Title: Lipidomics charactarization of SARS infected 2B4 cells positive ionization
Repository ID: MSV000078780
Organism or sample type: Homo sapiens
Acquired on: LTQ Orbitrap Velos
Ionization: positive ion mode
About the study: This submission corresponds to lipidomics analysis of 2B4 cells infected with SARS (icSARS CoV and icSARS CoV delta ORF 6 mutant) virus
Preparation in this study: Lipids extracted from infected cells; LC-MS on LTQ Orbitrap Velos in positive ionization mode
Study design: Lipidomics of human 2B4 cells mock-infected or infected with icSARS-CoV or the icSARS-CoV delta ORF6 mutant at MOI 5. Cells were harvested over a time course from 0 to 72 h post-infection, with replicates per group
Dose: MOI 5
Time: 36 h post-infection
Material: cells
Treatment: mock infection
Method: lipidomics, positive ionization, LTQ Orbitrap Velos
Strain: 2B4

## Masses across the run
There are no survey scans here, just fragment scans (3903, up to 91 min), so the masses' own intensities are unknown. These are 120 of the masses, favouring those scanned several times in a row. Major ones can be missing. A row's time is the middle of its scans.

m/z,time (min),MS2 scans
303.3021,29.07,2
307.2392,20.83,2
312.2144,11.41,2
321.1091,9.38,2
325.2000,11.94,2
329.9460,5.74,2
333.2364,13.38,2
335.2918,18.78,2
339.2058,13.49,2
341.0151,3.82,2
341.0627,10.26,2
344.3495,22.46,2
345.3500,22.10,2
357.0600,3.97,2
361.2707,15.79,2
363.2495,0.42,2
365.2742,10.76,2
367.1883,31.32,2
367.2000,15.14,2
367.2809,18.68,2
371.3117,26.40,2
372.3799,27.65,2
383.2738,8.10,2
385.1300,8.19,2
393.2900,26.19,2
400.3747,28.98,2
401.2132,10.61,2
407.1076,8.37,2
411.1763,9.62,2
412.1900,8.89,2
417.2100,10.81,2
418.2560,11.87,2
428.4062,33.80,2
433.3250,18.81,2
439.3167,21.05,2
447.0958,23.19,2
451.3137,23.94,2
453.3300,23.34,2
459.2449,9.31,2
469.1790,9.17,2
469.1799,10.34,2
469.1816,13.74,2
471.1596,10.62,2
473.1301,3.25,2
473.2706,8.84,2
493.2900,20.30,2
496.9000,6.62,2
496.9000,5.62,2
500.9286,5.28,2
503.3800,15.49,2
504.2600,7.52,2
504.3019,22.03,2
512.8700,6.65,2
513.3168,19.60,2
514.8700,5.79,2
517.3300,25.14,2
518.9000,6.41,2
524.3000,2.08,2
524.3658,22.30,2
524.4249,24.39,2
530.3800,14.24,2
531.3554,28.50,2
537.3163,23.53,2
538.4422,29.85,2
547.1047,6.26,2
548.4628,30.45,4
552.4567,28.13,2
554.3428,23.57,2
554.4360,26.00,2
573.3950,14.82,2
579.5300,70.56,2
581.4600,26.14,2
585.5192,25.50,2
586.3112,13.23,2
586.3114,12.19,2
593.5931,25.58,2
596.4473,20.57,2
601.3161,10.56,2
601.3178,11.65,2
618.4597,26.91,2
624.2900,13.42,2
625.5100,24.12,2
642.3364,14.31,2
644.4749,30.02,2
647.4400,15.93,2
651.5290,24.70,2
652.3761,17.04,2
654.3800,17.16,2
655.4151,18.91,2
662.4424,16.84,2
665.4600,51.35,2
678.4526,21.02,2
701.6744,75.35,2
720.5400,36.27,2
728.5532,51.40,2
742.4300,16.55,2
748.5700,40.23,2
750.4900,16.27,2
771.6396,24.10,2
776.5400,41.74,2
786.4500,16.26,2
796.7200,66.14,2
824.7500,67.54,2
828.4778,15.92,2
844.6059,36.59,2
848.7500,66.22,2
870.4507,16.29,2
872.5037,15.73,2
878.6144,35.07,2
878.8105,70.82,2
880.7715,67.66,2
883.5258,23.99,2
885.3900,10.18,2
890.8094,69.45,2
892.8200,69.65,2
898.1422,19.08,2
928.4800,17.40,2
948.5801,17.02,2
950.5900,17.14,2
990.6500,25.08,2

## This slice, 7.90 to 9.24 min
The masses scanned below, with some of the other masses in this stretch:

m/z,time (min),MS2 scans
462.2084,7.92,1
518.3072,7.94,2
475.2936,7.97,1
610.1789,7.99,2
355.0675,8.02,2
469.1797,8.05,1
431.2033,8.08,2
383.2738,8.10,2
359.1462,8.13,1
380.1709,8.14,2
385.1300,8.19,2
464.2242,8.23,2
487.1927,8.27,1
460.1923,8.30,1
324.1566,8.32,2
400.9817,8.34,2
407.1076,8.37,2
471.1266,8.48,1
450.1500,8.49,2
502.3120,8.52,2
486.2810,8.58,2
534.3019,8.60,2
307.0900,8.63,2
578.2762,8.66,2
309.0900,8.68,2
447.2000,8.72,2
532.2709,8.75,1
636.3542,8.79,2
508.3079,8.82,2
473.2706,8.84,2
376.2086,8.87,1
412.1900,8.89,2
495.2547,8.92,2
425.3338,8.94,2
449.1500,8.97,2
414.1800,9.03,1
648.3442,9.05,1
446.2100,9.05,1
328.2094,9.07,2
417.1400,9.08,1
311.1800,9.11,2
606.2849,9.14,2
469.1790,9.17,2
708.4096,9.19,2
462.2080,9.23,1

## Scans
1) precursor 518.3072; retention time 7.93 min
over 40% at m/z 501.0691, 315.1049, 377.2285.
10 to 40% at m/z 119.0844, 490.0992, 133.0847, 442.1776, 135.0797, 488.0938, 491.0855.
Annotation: Small ions: 135.0797 C9H11O+, 133.0847 C6H13O3+, 119.0844 C9H11+. Often a marker: 133.0847 (polyethylene glycol unit); isomers are possible.

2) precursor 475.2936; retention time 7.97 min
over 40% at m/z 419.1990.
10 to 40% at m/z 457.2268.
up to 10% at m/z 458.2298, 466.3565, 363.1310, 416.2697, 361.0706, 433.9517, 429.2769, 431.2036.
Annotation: Ion formula probably C28H44O4P+. A better scan would help confirm this. Some main peaks are unassigned, so the spectrum may be mixed.

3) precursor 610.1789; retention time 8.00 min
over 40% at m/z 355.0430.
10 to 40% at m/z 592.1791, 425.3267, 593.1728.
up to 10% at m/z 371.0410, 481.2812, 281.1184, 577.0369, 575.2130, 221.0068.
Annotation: Likely siloxane background ion. A better scan would help confirm this.

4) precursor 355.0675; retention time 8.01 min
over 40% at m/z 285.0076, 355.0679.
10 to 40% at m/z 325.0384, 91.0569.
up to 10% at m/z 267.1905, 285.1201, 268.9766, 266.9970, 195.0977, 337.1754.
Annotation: Likely siloxane background ion.

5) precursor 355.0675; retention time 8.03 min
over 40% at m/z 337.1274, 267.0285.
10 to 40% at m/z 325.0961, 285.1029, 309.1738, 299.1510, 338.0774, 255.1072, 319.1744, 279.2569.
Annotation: Likely siloxane background ion. A better scan would help confirm this.

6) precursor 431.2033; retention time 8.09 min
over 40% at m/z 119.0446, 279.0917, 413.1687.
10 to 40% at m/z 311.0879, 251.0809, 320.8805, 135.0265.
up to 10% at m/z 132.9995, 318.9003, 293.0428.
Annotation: Composition C24H31O7+; not identified further. A better scan would help confirm this. Some main peaks are unassigned, so the spectrum may be mixed.

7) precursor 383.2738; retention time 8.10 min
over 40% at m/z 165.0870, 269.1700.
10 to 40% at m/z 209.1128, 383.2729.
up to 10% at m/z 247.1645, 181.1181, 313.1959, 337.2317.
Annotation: Formula candidates: C20H40NaO5+, score 0.14.

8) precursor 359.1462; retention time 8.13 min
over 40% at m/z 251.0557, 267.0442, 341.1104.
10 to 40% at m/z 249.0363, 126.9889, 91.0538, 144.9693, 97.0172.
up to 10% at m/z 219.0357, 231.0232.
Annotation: Ion formula probably C20H23O6+. A better scan would help confirm this. Some main peaks are unassigned, so the spectrum may be mixed.

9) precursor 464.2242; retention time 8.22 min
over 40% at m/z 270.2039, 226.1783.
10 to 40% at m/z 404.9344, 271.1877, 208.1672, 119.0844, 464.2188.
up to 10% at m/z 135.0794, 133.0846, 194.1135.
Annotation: Ion formula probably C24H34NO8+. A better scan would help confirm this.
Fragment ions: 464.2188 precursor; 271.1877 C15H27O4+; 270.2039 C15H28NO3+; 226.1783 C13H24NO2+; 208.1672 C13H22NO+; 135.0794 C9H11O+; 133.0846 C6H13O3+; 119.0844 C9H11+

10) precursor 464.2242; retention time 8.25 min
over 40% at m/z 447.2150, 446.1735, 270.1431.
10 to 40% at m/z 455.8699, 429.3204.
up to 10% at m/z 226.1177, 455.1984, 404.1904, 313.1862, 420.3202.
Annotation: Ion formula probably C24H34NO8+. A better scan would help confirm this. Some main peaks are unassigned, so the spectrum may be mixed.

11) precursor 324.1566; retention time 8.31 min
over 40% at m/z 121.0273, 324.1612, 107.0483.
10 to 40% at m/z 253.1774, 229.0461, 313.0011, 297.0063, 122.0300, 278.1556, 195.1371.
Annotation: Ion formula probably C20H22NO3+. A better scan would help confirm this.

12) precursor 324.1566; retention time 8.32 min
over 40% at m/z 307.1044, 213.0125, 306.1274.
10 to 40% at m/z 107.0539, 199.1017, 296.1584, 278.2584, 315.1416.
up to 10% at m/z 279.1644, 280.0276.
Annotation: Ion formula probably C20H22NO3+. A better scan would help confirm this. Some main peaks are unassigned, so the spectrum may be mixed.

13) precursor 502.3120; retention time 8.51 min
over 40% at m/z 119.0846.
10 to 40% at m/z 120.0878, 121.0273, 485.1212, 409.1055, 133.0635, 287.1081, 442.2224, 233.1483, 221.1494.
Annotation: Small ions: 119.0846 C9H11+.

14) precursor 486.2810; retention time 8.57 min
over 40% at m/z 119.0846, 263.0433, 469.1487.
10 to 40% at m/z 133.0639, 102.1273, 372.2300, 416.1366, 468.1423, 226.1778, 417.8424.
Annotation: Ion formula probably C28H40NO6+.

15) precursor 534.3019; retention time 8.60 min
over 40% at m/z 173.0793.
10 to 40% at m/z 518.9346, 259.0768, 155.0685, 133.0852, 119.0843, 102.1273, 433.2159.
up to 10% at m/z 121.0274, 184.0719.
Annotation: Small ions: 133.0852 C6H13O3+, 119.0843 C9H11+, 102.1273 C6H16N+. Often a marker: 133.0852 (polyethylene glycol unit); isomers are possible.

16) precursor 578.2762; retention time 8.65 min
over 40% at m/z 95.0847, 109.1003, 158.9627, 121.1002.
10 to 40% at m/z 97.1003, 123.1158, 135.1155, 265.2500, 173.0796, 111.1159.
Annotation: Small ions: 173.0796 C8H13O4+, 135.1155 C10H15+, 123.1158 C9H15+, 121.1002 C9H13+, 111.1159 C8H15+, 109.1003 C8H13+, 97.1003 C7H13+, 95.0847 C7H11+.

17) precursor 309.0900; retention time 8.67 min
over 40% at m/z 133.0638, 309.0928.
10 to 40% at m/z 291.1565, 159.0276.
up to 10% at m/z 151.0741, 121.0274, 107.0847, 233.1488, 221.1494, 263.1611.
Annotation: Small ions: 159.0276 C6H7O5+. Formula candidates: C10H17N2O9+, score 0.32.

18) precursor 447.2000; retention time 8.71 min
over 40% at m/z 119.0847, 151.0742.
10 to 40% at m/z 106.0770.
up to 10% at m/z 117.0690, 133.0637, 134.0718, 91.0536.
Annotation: Ion C24H31O8+, likely [M+H]+ of C24H30O8; structure open.
Fragment ions: 151.0742 C9H11O2+; 133.0637 C9H9O+; 119.0847 C9H11+; 117.0690 C9H9+; 106.0770 C8H10+•
Possible structures for C24H30O8 [M+H]+ (probability): COc1ccc(C2OC3COC(c4ccc(C)c(C)c4)OC3C(C(O)CO)O2)cc1OC, p=0.12; COc1ccc(C2OCC3OC(c4ccc(C)c(C)c4)OC(C(O)CO)C3O2)cc1OC, p=0.09; other, p=0.79

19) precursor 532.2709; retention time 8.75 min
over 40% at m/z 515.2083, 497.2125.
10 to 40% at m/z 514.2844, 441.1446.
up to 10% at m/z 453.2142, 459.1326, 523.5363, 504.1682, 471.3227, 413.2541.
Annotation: Ion formula probably C25H42NO11+. This ion alone may not settle the call. Some main peaks are unassigned, so the spectrum may be mixed.

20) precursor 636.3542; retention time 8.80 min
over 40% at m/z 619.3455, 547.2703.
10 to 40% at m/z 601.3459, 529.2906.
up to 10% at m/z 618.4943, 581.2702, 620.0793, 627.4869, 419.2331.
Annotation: Composition C30H54NO13+; not identified further. A better scan would help confirm this. Some main peaks are unassigned, so the spectrum may be mixed.

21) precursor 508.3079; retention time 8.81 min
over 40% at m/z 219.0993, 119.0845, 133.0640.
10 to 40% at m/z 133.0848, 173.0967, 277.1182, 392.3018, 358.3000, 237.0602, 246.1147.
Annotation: Small ions: 133.0848 C6H13O3+, 119.0845 C9H11+. Often a marker: 133.0848 (polyethylene glycol unit); isomers are possible.

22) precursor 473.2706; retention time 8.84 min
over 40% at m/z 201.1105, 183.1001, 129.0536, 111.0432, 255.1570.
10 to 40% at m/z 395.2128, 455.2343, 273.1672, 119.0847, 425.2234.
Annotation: Formula candidates: C24H41O9+, score 0.55. If C24H41O9+: assigned product ions: 273.1672 C14H25O5+, 255.1570 C14H23O4+, 201.1105 C10H17O4+, 183.1001 C10H15O3+, 129.0536 C6H9O3+, 119.0847 C9H11+, 111.0432 C6H7O2+.

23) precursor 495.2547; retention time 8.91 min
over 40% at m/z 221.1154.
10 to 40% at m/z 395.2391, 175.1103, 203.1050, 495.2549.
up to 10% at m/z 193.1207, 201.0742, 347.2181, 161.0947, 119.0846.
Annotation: Formula only (level 4): ion C26H39O9+; adduct uncertain.
Fragment ions: 495.2549 precursor; 395.2391 C22H35O6+; 347.2181 C21H31O4+; 221.1154 C13H17O3+; 203.1050 C13H15O2+; 201.0742 C9H13O5+; 193.1207 C12H17O2+; 175.1103 C12H15O+; 161.0947 C11H13O+; 119.0846 C9H11+

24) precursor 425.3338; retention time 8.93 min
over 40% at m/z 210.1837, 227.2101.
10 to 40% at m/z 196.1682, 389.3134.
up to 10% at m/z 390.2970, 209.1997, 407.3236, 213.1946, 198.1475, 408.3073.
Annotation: Composition C24H45N2O4+; not identified further.
Fragment ions: 408.3073 C24H42NO4+; 407.3236 C24H43N2O3+; 390.2970 C24H40NO3+; 389.3134 C24H41N2O2+; 227.2101 C13H27N2O+; 213.1946 C12H25N2O+; 210.1837 C13H24NO+; 209.1997 C13H25N2+; 198.1475 C11H20NO2+; 196.1682 C12H22NO+

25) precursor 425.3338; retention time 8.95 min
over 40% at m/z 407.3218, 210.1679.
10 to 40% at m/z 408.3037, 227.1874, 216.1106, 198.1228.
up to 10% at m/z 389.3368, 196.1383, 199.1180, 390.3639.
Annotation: Ion formula probably C24H45N2O4+.

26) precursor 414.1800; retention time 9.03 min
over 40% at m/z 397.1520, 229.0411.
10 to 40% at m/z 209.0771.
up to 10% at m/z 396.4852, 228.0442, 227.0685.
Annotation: Formula candidates: C20H29N3NaO3S+, score 0.11.

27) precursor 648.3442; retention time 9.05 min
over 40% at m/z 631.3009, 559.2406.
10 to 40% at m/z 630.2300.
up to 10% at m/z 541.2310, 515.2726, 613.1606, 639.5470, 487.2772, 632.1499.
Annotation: Composition C33H50N3O10+; not identified further. A better scan would help confirm this. Some main peaks are unassigned, so the spectrum may be mixed.

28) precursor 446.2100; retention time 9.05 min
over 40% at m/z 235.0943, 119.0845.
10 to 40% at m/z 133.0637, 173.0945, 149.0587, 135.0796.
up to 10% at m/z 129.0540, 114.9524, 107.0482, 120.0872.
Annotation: Small ions: 135.0796 C9H11O+, 129.0540 C6H9O3+, 119.0845 C9H11+, 107.0482 C7H7O+. Formula candidates: C19H32N3O9+, score 0.17; C22H33NNaO7+, score 0.08.

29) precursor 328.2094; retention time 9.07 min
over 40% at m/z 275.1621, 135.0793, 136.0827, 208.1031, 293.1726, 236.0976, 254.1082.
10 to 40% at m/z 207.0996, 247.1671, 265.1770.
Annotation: Ion C17H30NO5+, likely [M+NH4]+ of C17H26O5; structure open.

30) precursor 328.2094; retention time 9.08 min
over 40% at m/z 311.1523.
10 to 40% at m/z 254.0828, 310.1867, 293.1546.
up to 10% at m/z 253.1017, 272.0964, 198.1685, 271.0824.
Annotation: Ion formula probably C17H30NO5+. A better scan would help confirm this. Some main peaks are unassigned, so the spectrum may be mixed.

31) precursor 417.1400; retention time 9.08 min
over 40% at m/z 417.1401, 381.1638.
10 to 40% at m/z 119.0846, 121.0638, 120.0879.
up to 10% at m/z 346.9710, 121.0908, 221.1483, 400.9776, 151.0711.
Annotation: Ion C21H27ClNaO5+, likely [M+Na]+ of C21H27ClO5; structure open.
Fragment ions: 417.1401 precursor; 381.1638 C21H26NaO5+; 121.0638 C8H9O+; 119.0846 C9H11+
Possible structures for C21H27ClO5 [M+Na]+ (probability): CC(C)(c1ccc(OCC(O)CO)cc1)c1ccc(OCC(O)CCl)cc1, p=0.24; CC12C=CC(=O)C=C1CCC1C2C(O)CC2(C)C1CC(O)C2(O)C(=O)CCl, p=0.21; CC12C=CC(=O)C=C1C(Cl)CC1C2C(O)CC2(C)C1CCC2(O)C(=O)CO, p=0.20; Loteprednol, CC12C=CC(=O)C=C1CCC1C2C(O)CC2(C)C1CCC2(O)C(=O)OCCl, p=0.05; other, p=0.30

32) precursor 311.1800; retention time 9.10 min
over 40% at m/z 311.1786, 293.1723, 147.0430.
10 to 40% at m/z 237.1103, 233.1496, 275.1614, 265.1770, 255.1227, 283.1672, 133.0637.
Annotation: Not annotated.

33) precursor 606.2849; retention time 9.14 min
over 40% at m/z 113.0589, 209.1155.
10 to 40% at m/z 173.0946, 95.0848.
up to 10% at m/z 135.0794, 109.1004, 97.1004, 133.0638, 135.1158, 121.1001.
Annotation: Ion C31H44NO11+, likely [M+NH4]+ of C31H40O11; structure open.
Fragment ions: 209.1155 C12H17O3+; 173.0946 C12H13O+; 135.1158 C10H15+; 135.0794 C9H11O+; 133.0638 C9H9O+; 121.1001 C9H13+; 113.0589 C6H9O2+; 109.1004 C8H13+; 97.1004 C7H13+; 95.0848 C7H11+

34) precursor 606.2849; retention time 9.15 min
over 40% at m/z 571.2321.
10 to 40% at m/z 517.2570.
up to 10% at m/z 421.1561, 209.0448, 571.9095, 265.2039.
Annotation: Composition C31H44NO11+; not identified further. A better scan would help confirm this. Some main peaks are unassigned, so the spectrum may be mixed.

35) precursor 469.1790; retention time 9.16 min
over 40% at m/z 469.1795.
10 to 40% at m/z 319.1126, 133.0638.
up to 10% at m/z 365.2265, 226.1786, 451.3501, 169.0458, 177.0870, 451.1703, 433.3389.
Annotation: Ion formula probably C24H30NaO8+. A better scan would help confirm this.
Fragment ions: 469.1795 precursor; 451.1703 C24H28NaO7+; 319.1126 C15H20NaO6+; 177.0870 C9H14NaO2+; 169.0458 C6H10NaO4+; 133.0638 C9H9O+

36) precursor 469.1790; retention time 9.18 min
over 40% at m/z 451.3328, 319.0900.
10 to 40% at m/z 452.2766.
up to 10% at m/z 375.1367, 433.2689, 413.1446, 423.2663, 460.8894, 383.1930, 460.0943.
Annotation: Ion formula probably C24H30NaO8+. Some main peaks are unassigned, so the spectrum may be mixed.

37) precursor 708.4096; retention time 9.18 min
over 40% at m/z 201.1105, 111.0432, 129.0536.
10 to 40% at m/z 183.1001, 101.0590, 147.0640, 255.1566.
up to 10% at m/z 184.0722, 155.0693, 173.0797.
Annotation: Ion C34H62NO14+, likely [M+NH4]+ of C34H58O14; structure open.
Fragment ions: 255.1566 C14H23O4+; 201.1105 C10H17O4+; 183.1001 C10H15O3+; 173.0797 C8H13O4+; 155.0693 C8H11O3+; 147.0640 C6H11O4+; 129.0536 C6H9O3+; 111.0432 C6H7O2+; 101.0590 C5H9O2+
Possible structures for C34H58O14 [M+NH4]+ (probability): O=C(CCCCC(=O)OCCCCOC(=O)CCCCC(=O)OCCCCOC(=O)CCCCC(=O)OCCCCO)OCCCCO (in silico), p=0.14; other, p=0.86

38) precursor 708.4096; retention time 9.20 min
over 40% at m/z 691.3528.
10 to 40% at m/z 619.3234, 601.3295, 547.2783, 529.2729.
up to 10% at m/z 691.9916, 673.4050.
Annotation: Composition C34H62NO14+; not identified further. A better scan would help confirm this.

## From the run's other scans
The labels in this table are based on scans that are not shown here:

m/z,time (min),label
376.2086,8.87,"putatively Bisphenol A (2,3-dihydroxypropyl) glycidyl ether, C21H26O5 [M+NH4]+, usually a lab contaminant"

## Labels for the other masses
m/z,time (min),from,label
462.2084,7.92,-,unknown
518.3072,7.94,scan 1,unknown
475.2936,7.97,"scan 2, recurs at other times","tentatively C28H44O4P+ (the spectrum may be mixed) (perhaps background, or a peak's tail)"
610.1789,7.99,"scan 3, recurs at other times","probably a siloxane background ion (perhaps background, or a peak's tail)"
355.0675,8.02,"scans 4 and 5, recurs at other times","probably a siloxane background ion (perhaps background, or a peak's tail)"
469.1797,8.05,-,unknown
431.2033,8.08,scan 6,probably C24H31O7+ (the spectrum may be mixed)
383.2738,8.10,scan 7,unknown
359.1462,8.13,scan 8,tentatively C20H23O6+ (the spectrum may be mixed)
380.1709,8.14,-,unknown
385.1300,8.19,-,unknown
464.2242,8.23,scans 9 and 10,tentatively C24H34NO8+
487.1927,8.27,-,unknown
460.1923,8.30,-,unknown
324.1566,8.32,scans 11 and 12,tentatively C20H22NO3+
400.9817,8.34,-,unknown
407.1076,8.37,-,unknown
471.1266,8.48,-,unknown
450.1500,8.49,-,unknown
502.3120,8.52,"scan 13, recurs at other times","unknown (perhaps background, or a peak's tail)"
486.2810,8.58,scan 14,tentatively C28H40NO6+
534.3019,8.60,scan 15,unknown
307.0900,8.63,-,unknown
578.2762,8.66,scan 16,unknown
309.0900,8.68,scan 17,unknown
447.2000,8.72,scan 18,probably C24H30O8 [M+H]+
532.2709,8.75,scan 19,tentatively C25H42NO11+ (the spectrum may be mixed)
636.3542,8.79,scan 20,probably C30H54NO13+ (the spectrum may be mixed)
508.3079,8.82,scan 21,unknown
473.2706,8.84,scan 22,unknown
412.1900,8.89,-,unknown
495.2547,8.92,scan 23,C26H39O9+
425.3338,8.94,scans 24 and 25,C24H45N2O4+
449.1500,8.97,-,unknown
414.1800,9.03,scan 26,unknown
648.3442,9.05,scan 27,probably C33H50N3O10+ (the spectrum may be mixed)
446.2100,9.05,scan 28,unknown
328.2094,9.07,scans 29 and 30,probably C17H26O5 [M+NH4]+
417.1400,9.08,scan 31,probably C21H27ClO5 [M+Na]+
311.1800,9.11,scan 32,unknown
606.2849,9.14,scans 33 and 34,probably C31H40O11 [M+NH4]+
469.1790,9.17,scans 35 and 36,tentatively C24H30NaO8+
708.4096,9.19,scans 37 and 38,probably C34H58O14 [M+NH4]+
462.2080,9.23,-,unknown